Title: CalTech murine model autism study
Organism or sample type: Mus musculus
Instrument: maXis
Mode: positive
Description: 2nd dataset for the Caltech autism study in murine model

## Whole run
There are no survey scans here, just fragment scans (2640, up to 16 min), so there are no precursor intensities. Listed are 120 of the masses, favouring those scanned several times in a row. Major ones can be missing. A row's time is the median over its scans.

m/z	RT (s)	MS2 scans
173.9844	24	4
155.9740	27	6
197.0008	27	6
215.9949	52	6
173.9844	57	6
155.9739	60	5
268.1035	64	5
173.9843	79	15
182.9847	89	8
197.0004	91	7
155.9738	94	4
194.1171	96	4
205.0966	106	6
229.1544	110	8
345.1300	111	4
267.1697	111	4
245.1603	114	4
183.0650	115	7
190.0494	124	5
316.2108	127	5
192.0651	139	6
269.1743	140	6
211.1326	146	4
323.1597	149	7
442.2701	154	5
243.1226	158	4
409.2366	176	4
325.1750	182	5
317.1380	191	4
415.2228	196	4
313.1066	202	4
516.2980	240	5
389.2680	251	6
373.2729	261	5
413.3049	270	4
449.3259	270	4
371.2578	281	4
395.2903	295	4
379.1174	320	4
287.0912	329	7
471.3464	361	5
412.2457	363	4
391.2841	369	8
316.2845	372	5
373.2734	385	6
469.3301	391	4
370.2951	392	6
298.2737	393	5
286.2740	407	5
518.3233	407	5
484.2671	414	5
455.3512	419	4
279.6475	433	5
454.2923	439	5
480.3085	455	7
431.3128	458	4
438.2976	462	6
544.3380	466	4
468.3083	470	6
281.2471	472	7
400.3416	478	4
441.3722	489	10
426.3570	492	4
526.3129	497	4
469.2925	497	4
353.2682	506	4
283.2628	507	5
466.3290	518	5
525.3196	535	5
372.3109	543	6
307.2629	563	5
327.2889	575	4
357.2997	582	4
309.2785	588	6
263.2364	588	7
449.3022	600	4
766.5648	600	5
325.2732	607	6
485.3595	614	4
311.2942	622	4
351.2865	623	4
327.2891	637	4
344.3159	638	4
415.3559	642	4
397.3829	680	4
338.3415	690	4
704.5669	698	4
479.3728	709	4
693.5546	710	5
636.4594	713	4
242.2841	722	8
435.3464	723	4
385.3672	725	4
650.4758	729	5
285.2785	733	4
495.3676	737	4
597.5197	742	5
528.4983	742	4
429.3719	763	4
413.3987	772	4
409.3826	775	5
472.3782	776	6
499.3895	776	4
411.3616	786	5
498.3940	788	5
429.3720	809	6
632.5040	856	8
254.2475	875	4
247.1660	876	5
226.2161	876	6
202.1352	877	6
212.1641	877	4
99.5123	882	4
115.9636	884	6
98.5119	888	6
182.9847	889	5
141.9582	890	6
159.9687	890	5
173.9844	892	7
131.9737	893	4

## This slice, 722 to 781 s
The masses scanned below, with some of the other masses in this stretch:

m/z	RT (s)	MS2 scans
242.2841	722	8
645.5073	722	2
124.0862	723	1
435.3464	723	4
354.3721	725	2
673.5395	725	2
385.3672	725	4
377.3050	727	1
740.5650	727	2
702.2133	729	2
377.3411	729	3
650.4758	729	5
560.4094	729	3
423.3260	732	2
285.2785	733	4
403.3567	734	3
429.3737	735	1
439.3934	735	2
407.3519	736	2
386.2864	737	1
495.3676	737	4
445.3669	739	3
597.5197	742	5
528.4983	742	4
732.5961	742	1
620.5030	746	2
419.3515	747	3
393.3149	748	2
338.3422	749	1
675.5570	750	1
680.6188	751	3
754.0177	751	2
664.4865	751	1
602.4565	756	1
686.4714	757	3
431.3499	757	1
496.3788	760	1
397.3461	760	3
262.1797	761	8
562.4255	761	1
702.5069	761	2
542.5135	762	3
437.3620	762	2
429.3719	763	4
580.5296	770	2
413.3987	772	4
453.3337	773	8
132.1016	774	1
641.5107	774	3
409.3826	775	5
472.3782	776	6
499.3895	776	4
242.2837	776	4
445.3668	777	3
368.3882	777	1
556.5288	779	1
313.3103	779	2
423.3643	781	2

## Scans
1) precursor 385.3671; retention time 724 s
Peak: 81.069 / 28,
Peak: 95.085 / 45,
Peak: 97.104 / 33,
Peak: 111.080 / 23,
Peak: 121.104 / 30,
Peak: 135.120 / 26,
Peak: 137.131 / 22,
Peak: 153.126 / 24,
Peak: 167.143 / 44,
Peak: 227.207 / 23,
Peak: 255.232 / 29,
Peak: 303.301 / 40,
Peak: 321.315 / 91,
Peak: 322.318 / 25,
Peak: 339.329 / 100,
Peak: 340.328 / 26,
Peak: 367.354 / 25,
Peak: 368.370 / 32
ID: Best ion formula, uncertain: C24H49O3+.

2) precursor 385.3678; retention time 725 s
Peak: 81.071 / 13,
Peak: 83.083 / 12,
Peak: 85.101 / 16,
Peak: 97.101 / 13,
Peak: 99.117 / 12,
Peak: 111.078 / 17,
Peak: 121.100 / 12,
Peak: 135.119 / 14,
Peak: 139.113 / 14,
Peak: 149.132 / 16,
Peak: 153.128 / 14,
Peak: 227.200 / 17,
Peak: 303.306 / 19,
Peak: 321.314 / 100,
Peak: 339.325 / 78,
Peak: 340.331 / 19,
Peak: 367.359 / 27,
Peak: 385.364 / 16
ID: C24H49O3+; most likely C24H48O3 as [M+H]+. No structure assigned. Likely class: Fatty Acyls.
Fragment ions:
81.071 C6H9+
85.101 C6H13+
97.101 C7H13+
99.117 C7H15+
121.100 C9H13+
149.132 C11H17+
153.128 C10H17O+
227.200 C14H27O2+ (loss of C10H22O)
321.314 C22H41O+
339.325 C22H43O2+ (loss of C2H6O)
385.364 C24H49O3+ (precursor)

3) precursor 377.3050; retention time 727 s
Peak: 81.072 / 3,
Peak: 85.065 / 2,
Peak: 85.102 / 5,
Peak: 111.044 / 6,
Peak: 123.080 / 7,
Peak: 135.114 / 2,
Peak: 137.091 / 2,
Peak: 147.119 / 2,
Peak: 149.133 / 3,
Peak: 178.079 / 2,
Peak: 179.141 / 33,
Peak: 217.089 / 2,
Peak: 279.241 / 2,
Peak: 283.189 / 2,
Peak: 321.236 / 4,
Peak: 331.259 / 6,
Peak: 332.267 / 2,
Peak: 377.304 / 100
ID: Best ion formula, uncertain: C24H41O3+.
Fragment ions:
85.065 C5H9O+
111.044 C6H7O2+
123.080 C8H11O+
179.141 C12H19O+ (loss of C12H22O2)
377.304 C24H41O3+ (precursor)

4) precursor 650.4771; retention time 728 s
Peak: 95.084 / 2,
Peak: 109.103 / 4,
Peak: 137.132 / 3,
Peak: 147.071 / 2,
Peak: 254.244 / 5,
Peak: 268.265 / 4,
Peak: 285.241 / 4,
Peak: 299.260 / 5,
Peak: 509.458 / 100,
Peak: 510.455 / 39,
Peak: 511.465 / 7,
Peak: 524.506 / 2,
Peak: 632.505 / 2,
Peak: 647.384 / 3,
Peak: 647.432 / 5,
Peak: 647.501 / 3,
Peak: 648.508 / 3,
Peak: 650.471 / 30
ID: Fragments are those of a phosphatidylethanolamine. Mass fits PE 29:0, C34H68NO8P, as [M+H]+.
Fragment ions:
285.241 C17H33O3+
650.471 C34H69NO8P+ (precursor)

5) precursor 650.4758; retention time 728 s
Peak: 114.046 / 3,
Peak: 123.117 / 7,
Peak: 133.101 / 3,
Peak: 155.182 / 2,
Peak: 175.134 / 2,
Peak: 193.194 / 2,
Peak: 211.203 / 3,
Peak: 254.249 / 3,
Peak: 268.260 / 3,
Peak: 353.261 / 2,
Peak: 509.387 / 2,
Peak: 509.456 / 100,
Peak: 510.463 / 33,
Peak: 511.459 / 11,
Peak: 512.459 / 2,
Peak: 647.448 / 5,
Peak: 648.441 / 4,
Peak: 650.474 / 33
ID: Fragments are those of a phosphatidylethanolamine. Mass fits PE 29:0, C34H68NO8P, as [M+H]+.
Fragment ions:
123.117 C9H15+
509.456 C32H61O4+ (loss of C2H8NO4P)
650.474 C34H69NO8P+ (precursor)

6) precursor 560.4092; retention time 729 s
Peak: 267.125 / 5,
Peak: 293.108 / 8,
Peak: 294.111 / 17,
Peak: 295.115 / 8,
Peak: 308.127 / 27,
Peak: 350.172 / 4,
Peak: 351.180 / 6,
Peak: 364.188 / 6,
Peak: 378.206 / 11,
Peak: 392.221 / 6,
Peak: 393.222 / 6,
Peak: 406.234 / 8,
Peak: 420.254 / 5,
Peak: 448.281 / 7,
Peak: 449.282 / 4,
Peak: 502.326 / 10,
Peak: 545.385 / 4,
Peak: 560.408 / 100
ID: Formula candidates: C37H54NO3+, score 0.48.

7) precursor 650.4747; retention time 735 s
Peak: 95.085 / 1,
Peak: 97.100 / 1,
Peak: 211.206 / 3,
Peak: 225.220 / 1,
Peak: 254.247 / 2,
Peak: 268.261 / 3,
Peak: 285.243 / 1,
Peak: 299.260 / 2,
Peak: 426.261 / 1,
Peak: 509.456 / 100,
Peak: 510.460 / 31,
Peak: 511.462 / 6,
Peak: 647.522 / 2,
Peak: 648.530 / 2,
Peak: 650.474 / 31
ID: [M+H]+ of PE 29:0, C34H68NO8P (rule-based lipid annotation).
Fragment ions:
509.456 C32H61O4+ (loss of C2H8NO4P)
650.474 C34H69NO8P+ (precursor)

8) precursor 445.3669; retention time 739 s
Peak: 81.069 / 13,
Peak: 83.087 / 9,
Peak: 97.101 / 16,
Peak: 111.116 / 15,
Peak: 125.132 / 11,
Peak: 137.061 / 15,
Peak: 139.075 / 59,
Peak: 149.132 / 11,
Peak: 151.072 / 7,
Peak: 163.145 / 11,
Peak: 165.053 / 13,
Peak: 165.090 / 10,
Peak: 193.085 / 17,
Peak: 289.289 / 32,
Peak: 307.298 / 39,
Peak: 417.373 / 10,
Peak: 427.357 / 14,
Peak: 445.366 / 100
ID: The ion is C29H49O3+.
Fragment ions:
97.101 C7H13+
111.116 C8H15+
125.132 C9H17+
139.075 C8H11O2+
149.132 C11H17+
165.053 C9H9O3+
165.090 C10H13O2+
193.085 C11H13O3+
307.298 C21H39O+ (loss of C8H10O2)
427.357 C29H47O2+ (loss of H2O)
445.366 C29H49O3+ (precursor)

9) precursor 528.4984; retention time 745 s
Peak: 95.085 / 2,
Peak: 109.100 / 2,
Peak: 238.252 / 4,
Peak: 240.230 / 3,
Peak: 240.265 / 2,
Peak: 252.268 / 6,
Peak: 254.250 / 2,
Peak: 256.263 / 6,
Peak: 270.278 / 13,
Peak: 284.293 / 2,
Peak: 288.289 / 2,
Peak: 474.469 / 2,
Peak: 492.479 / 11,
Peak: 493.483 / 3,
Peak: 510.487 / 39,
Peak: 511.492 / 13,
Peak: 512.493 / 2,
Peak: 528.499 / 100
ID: C32H66NO4+; most likely C32H65NO4 as [M+H]+. No structure assigned.
Fragment ions:
95.085 C7H11+
109.100 C8H13+
238.252 C16H32N+
252.268 C17H34N+
256.263 C16H34NO+
270.278 C17H36NO+
284.293 C18H38NO+
288.289 C17H38NO2+
510.487 C32H64NO3+ (loss of H2O)
528.499 C32H66NO4+ (precursor)

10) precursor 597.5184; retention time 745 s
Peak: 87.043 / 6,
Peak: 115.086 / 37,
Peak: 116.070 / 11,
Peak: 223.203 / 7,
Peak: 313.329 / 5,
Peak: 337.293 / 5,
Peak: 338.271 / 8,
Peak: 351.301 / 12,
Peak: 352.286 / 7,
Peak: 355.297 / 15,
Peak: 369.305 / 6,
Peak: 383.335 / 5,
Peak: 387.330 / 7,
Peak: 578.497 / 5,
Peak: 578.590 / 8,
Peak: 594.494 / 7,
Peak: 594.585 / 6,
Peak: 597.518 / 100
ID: Best ion formula, uncertain: C35H69N2O5+. This scan alone may not settle the call.

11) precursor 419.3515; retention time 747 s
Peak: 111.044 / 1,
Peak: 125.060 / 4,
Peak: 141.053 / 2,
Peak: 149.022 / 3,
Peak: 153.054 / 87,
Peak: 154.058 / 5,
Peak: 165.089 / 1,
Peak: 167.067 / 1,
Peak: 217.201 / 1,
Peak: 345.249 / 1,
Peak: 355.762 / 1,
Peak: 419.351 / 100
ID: C27H47O3+; most likely C27H46O3 as [M+H]+. No structure assigned.
Possible structures for C27H46O3 [M+H]+ (probability):
CCCCCCCCCCCCCCCCCCCCC1=CC(=O)C=C(OC)C1=O (in silico) (0.08)
COc1c(O)cc(O)cc1CCC(C)CCCC(C)CCCC(C)CCC=C(C)C (0.04)
not listed (0.88)
Fragment ions:
125.060 C7H9O2+
153.054 C8H9O3+
419.351 C27H47O3+ (precursor)

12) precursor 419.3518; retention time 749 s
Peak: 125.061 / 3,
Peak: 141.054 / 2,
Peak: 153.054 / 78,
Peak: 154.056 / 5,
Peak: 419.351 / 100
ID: C27H47O3+; most likely C27H46O3 as [M+H]+. No structure assigned.
Possible structures for C27H46O3 [M+H]+ (probability):
CCCCCCCCCCCCCCCCCCCCC1=CC(=O)C=C(OC)C1=O (in silico) (0.08)
COc1c(O)cc(O)cc1CCC(C)CCCC(C)CCCC(C)CCC=C(C)C (0.04)
not listed (0.88)
Fragment ions:
153.054 C8H9O3+
419.351 C27H47O3+ (precursor)

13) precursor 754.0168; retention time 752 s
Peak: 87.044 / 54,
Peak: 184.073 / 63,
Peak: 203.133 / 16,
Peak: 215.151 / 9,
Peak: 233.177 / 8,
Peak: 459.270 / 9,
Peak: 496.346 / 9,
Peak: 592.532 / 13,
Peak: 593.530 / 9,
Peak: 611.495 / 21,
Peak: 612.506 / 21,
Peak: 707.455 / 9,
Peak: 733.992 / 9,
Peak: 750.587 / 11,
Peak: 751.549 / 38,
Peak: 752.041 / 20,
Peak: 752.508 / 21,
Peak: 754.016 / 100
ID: By mass alone: 87.044 C4H7O2+.

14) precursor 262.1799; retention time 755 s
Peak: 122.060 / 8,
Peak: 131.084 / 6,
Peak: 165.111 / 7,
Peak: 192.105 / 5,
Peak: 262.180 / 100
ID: The ion is C16H24NO2+.
Possible structures for C16H23NO2 [M+H]+ (probability):
C=C(C)COc1c(CCC)cc(C)cc1NC(C)=O (0.14)
not listed (0.86)
Fragment ions:
122.060 C7H8NO+ (loss of C9H16O)
131.084 C10H11+ (loss of C6H13NO2)
262.180 C16H24NO2+ (precursor)

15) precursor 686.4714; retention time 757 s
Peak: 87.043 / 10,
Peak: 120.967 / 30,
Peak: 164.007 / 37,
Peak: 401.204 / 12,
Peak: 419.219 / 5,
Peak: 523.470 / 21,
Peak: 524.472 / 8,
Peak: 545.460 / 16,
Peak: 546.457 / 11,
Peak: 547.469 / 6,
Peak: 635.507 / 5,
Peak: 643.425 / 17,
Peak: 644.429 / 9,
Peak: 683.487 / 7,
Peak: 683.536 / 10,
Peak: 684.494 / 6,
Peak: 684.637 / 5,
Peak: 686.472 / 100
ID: The ion is C35H70NNaO8P+. Likely class: Glycerophospholipids.
Fragment ions:
87.043 C4H7O2+
120.967 C2H2O4P+
164.007 C2H8NNaO4P+
401.204 C18H35NaO6P+
419.219 C20H36O7P+
523.470 C33H63O4+ (loss of C2H7NNaO4P)
547.469 C33H64NaO4+ (loss of C2H6NO4P)
686.472 C35H70NNaO8P+ (precursor)

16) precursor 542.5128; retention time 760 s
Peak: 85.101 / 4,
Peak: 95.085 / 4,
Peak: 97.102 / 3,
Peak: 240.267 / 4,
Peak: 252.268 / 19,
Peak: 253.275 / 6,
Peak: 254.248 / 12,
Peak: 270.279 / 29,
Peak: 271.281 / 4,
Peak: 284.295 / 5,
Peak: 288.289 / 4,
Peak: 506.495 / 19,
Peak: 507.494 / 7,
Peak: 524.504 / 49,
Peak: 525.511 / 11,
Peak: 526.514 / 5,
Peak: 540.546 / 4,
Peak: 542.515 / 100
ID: C33H68NO4+; most likely C33H67NO4 as [M+H]+. No structure assigned.
Fragment ions:
85.101 C6H13+
95.085 C7H11+
240.267 C16H34N+
252.268 C17H34N+
254.248 C16H32NO+
270.279 C17H36NO+
288.289 C17H38NO2+
524.504 C33H66NO3+ (loss of H2O)
542.515 C33H68NO4+ (precursor)

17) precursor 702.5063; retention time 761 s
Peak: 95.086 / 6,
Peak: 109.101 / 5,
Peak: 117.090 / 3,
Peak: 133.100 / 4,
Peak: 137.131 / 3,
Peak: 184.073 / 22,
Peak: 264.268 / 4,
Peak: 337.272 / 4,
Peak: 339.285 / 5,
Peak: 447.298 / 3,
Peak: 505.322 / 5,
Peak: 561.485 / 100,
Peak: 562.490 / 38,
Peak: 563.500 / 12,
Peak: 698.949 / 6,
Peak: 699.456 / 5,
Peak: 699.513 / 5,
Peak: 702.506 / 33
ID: The ion is C38H73NO8P+.
Fragment ions:
95.086 C7H11+
109.101 C8H13+
133.100 C10H13+
184.073 C5H15NO4P+
264.268 C18H34N+
561.485 C36H65O4+ (loss of C2H8NO4P)
563.500 C36H67O4+ (loss of C2H6NO4P)
702.506 C38H73NO8P+ (precursor)

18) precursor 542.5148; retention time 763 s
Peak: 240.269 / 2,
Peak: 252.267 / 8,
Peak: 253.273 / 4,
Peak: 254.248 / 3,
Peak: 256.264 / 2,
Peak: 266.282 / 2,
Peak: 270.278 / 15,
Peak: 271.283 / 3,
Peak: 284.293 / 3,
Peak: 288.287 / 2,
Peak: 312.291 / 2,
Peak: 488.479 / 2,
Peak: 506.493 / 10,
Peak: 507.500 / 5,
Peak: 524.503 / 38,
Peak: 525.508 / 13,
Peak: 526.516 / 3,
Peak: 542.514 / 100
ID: C33H68NO4+; most likely C33H67NO4 as [M+H]+. No structure assigned.
Fragment ions:
252.267 C17H34N+
254.248 C16H32NO+
270.278 C17H36NO+
284.293 C18H38NO+
524.503 C33H66NO3+ (loss of H2O)
542.514 C33H68NO4+ (precursor)

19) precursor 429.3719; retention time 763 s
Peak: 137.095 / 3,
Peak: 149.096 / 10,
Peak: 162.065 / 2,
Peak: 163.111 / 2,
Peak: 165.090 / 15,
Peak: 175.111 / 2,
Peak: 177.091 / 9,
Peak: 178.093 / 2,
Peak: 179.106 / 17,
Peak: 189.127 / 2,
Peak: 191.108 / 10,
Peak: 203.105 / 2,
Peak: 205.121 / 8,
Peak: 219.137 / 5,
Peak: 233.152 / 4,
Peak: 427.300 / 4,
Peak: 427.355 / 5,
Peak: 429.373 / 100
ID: The ion is C29H49O2+.
Fragment ions:
137.095 C9H13O+
149.096 C10H13O+
163.111 C11H15O+
165.090 C10H13O2+
175.111 C12H15O+
177.091 C11H13O2+
179.106 C11H15O2+
189.127 C13H17O+
205.121 C13H17O2+
219.137 C14H19O2+
233.152 C15H21O2+ (loss of C14H28)
429.373 C29H49O2+ (precursor)

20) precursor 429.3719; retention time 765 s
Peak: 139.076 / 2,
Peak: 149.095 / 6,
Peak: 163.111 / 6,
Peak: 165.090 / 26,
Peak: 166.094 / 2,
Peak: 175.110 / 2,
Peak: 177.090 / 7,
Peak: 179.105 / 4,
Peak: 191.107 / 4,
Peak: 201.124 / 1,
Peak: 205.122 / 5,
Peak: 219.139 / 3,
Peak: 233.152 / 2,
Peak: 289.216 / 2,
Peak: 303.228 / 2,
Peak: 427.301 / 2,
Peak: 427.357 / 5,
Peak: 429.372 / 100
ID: The ion is C29H49O2+.
Possible structures for C29H48O2 [M+H]+ (probability):
Cc1c(C)c2c(c(C)c1O)CCC(C)(C=CCC(C)CCCC(C)CCCC(C)C)O2 (0.26)
not listed (0.74)
Fragment ions:
149.095 C10H13O+
163.111 C11H15O+
165.090 C10H13O2+
177.090 C11H13O2+
191.107 C12H15O2+
205.122 C13H17O2+
289.216 C19H29O2+ (loss of C10H20)
429.372 C29H49O2+ (precursor)

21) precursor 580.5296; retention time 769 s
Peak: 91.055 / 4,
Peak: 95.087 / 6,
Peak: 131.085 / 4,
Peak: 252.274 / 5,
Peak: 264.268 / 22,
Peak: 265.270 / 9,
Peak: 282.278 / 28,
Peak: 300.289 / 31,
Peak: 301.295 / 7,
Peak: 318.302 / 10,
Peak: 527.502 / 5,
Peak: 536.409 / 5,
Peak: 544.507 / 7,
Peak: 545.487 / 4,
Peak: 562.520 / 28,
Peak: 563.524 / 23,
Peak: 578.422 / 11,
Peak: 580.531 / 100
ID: Losses from the precursor: 2 H2O to 544.507. By mass alone: 131.085 C10H11+.

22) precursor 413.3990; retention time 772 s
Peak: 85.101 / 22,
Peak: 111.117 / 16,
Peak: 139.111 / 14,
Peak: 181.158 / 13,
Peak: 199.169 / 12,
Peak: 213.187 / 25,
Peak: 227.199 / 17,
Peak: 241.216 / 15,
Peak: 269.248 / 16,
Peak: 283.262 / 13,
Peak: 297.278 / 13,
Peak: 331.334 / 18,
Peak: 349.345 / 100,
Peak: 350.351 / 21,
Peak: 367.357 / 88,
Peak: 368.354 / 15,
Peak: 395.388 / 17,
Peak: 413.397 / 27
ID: C26H53O3+; most likely C26H52O3 as [M+H]+. No structure assigned.
Fragment ions:
85.101 C6H13+
111.117 C8H15+
139.111 C9H15O+
181.158 C12H21O+
199.169 C12H23O2+
227.199 C14H27O2+ (loss of C12H26O)
241.216 C15H29O2+ (loss of C11H24O)
283.262 C18H35O2+ (loss of C8H18O)
297.278 C19H37O2+ (loss of C7H16O)
331.334 C24H43+
349.345 C24H45O+
413.397 C26H53O3+ (precursor)

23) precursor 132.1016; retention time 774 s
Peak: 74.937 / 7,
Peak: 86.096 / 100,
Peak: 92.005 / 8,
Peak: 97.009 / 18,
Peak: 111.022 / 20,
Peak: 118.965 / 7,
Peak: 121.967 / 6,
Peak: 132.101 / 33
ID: C6H14NO2+; most likely C6H13NO2 as [M+H]+. No structure assigned. Likely class: Carboxylic acids and derivatives. This scan alone may not settle the call.
Possible structures for C6H13NO2 [M+H]+ (probability):
Leucine, CC(C)CC(N)C(=O)O (0.26)
Isoleucine, CCC(C)C(N)C(=O)O (0.05)
not listed (0.69)
Fragment ions:
86.096 C5H12N+ (loss of CH2O2)
132.101 C6H14NO2+ (precursor)

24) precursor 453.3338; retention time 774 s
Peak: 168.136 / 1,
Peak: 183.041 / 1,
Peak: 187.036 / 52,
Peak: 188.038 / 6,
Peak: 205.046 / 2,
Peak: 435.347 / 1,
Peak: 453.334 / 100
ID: Best ion formula, uncertain: C28H46NaO3+.
Possible structures for C28H46O3 [M+Na]+ (probability):
Cc1c(O)cc2c(c1C=O)OC(C)(CCCC(C)CCCC(C)CCCC(C)C)CC2 (0.11)
Cc1cc(O)c(C=O)c2c1OC(C)(CCCC(C)CCCC(C)CCCC(C)C)CC2 (0.10)
CC(=O)c1c(O)ccc2c1OC(C)(CCCC(C)CCCC(C)CCCC(C)C)CC2 (0.06)
CC(=O)c1cc2c(cc1O)OC(C)(CCCC(C)CCCC(C)CCCC(C)C)CC2 (0.04)
not listed (0.69)
Fragment ions:
187.036 C9H8NaO3+
453.334 C28H46NaO3+ (precursor)

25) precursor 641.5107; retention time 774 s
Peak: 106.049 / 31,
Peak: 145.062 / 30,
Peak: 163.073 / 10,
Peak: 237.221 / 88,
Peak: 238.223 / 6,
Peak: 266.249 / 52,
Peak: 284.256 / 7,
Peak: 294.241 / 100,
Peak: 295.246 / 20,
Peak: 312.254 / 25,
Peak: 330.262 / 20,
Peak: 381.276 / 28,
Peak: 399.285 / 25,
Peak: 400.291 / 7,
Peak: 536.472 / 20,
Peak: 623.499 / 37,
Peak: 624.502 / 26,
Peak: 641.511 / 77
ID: C36H69N2O7+; most likely C36H68N2O7 as [M+H]+. No structure assigned. Likely class: Carboxylic acids and derivatives.
Possible structures for C36H68N2O7 [M+H]+ (probability):
Topostin D (D640), CCCCCCCCCCCCCC(CC(=O)NCC(=O)NC(CO)C(=O)O)OC(=O)CCCCCCCCCCCC(C)C (0.14)
CC(C)CCCCCCCCCCCC(=O)OC(CCCCCCCCCCC(C)C)CC(=O)NCC(=O)NC(CO)C(=O)O (0.14)
NAGlySer 15:0/16:0, CCCCCCCCCCCCCCC(=O)OC(CCCCCCCC)CCCCCCC(=O)NCC(=O)NC(CO)C(=O)O (0.04)
not listed (0.68)
Fragment ions:
106.049 C3H8NO3+
237.221 C16H29O+
294.241 C18H32NO2+
312.254 C21H32N2+•
330.262 C18H36NO4+
623.499 C36H67N2O6+ (loss of H2O)
641.511 C36H69N2O7+ (precursor)

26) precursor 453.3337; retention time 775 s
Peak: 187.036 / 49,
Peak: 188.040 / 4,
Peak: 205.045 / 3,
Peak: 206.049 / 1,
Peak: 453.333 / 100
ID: Best ion formula, uncertain: C28H46NaO3+.
Possible structures for C28H46O3 [M+Na]+ (probability):
Cc1c(O)cc2c(c1C=O)OC(C)(CCCC(C)CCCC(C)CCCC(C)C)CC2 (0.11)
Cc1cc(O)c(C=O)c2c1OC(C)(CCCC(C)CCCC(C)CCCC(C)C)CC2 (0.10)
CC(=O)c1c(O)ccc2c1OC(C)(CCCC(C)CCCC(C)CCCC(C)C)CC2 (0.06)
CC(=O)c1cc2c(cc1O)OC(C)(CCCC(C)CCCC(C)CCCC(C)C)CC2 (0.04)
not listed (0.69)
Fragment ions:
187.036 C9H8NaO3+
453.333 C28H46NaO3+ (precursor)

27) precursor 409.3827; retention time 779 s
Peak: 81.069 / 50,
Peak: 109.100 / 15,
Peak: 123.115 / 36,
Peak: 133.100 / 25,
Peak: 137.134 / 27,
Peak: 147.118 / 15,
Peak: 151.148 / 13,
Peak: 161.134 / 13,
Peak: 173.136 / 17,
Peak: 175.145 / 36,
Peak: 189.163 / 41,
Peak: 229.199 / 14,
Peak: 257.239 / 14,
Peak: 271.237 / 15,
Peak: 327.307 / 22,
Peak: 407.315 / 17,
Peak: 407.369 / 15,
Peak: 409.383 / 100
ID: Best ion formula, uncertain: C30H49+. Much of the strong signal is not assigned to this ion.

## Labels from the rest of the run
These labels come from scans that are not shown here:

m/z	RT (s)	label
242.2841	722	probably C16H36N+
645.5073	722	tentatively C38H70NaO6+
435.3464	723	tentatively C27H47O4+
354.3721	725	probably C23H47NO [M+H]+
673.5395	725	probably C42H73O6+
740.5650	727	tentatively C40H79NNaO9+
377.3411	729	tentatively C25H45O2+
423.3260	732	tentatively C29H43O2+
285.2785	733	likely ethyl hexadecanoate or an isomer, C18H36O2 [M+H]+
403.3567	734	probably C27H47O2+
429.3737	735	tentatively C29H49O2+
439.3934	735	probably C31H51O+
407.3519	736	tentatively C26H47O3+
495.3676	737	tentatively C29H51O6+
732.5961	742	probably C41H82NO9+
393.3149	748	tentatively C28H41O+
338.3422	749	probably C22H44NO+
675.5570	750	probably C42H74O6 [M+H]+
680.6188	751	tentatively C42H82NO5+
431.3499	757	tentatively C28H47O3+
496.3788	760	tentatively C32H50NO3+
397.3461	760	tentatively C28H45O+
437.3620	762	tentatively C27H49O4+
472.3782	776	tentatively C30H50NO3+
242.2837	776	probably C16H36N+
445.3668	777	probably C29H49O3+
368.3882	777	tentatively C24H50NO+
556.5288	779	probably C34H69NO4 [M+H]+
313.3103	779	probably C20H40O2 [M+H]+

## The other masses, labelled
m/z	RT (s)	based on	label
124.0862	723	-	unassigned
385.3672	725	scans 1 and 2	probably C24H48O3 [M+H]+
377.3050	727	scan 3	tentatively C24H41O3+
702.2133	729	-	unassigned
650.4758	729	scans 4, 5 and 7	PE 29:0, C34H68NO8P [M+H]+
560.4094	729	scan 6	unassigned
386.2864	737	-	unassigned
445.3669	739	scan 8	C29H49O3+
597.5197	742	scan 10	tentatively C35H69N2O5+
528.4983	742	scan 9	probably C32H65NO4 [M+H]+
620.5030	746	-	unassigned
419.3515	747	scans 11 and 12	probably C27H46O3 [M+H]+
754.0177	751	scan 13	unassigned
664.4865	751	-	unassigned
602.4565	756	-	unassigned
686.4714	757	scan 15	C35H70NNaO8P+
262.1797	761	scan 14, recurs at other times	C16H24NO2+ (perhaps background, or a peak's tail)
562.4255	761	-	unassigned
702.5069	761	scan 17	C38H73NO8P+
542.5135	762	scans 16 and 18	probably C33H67NO4 [M+H]+
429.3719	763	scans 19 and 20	C29H49O2+
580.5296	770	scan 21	unassigned
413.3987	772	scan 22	probably C26H52O3 [M+H]+
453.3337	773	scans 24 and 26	tentatively C28H46NaO3+
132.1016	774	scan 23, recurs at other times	probably C6H13NO2 [M+H]+ (perhaps background, or a peak's tail)
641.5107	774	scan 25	probably C36H68N2O7 [M+H]+
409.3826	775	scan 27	tentatively C30H49+ (the spectrum may be mixed)
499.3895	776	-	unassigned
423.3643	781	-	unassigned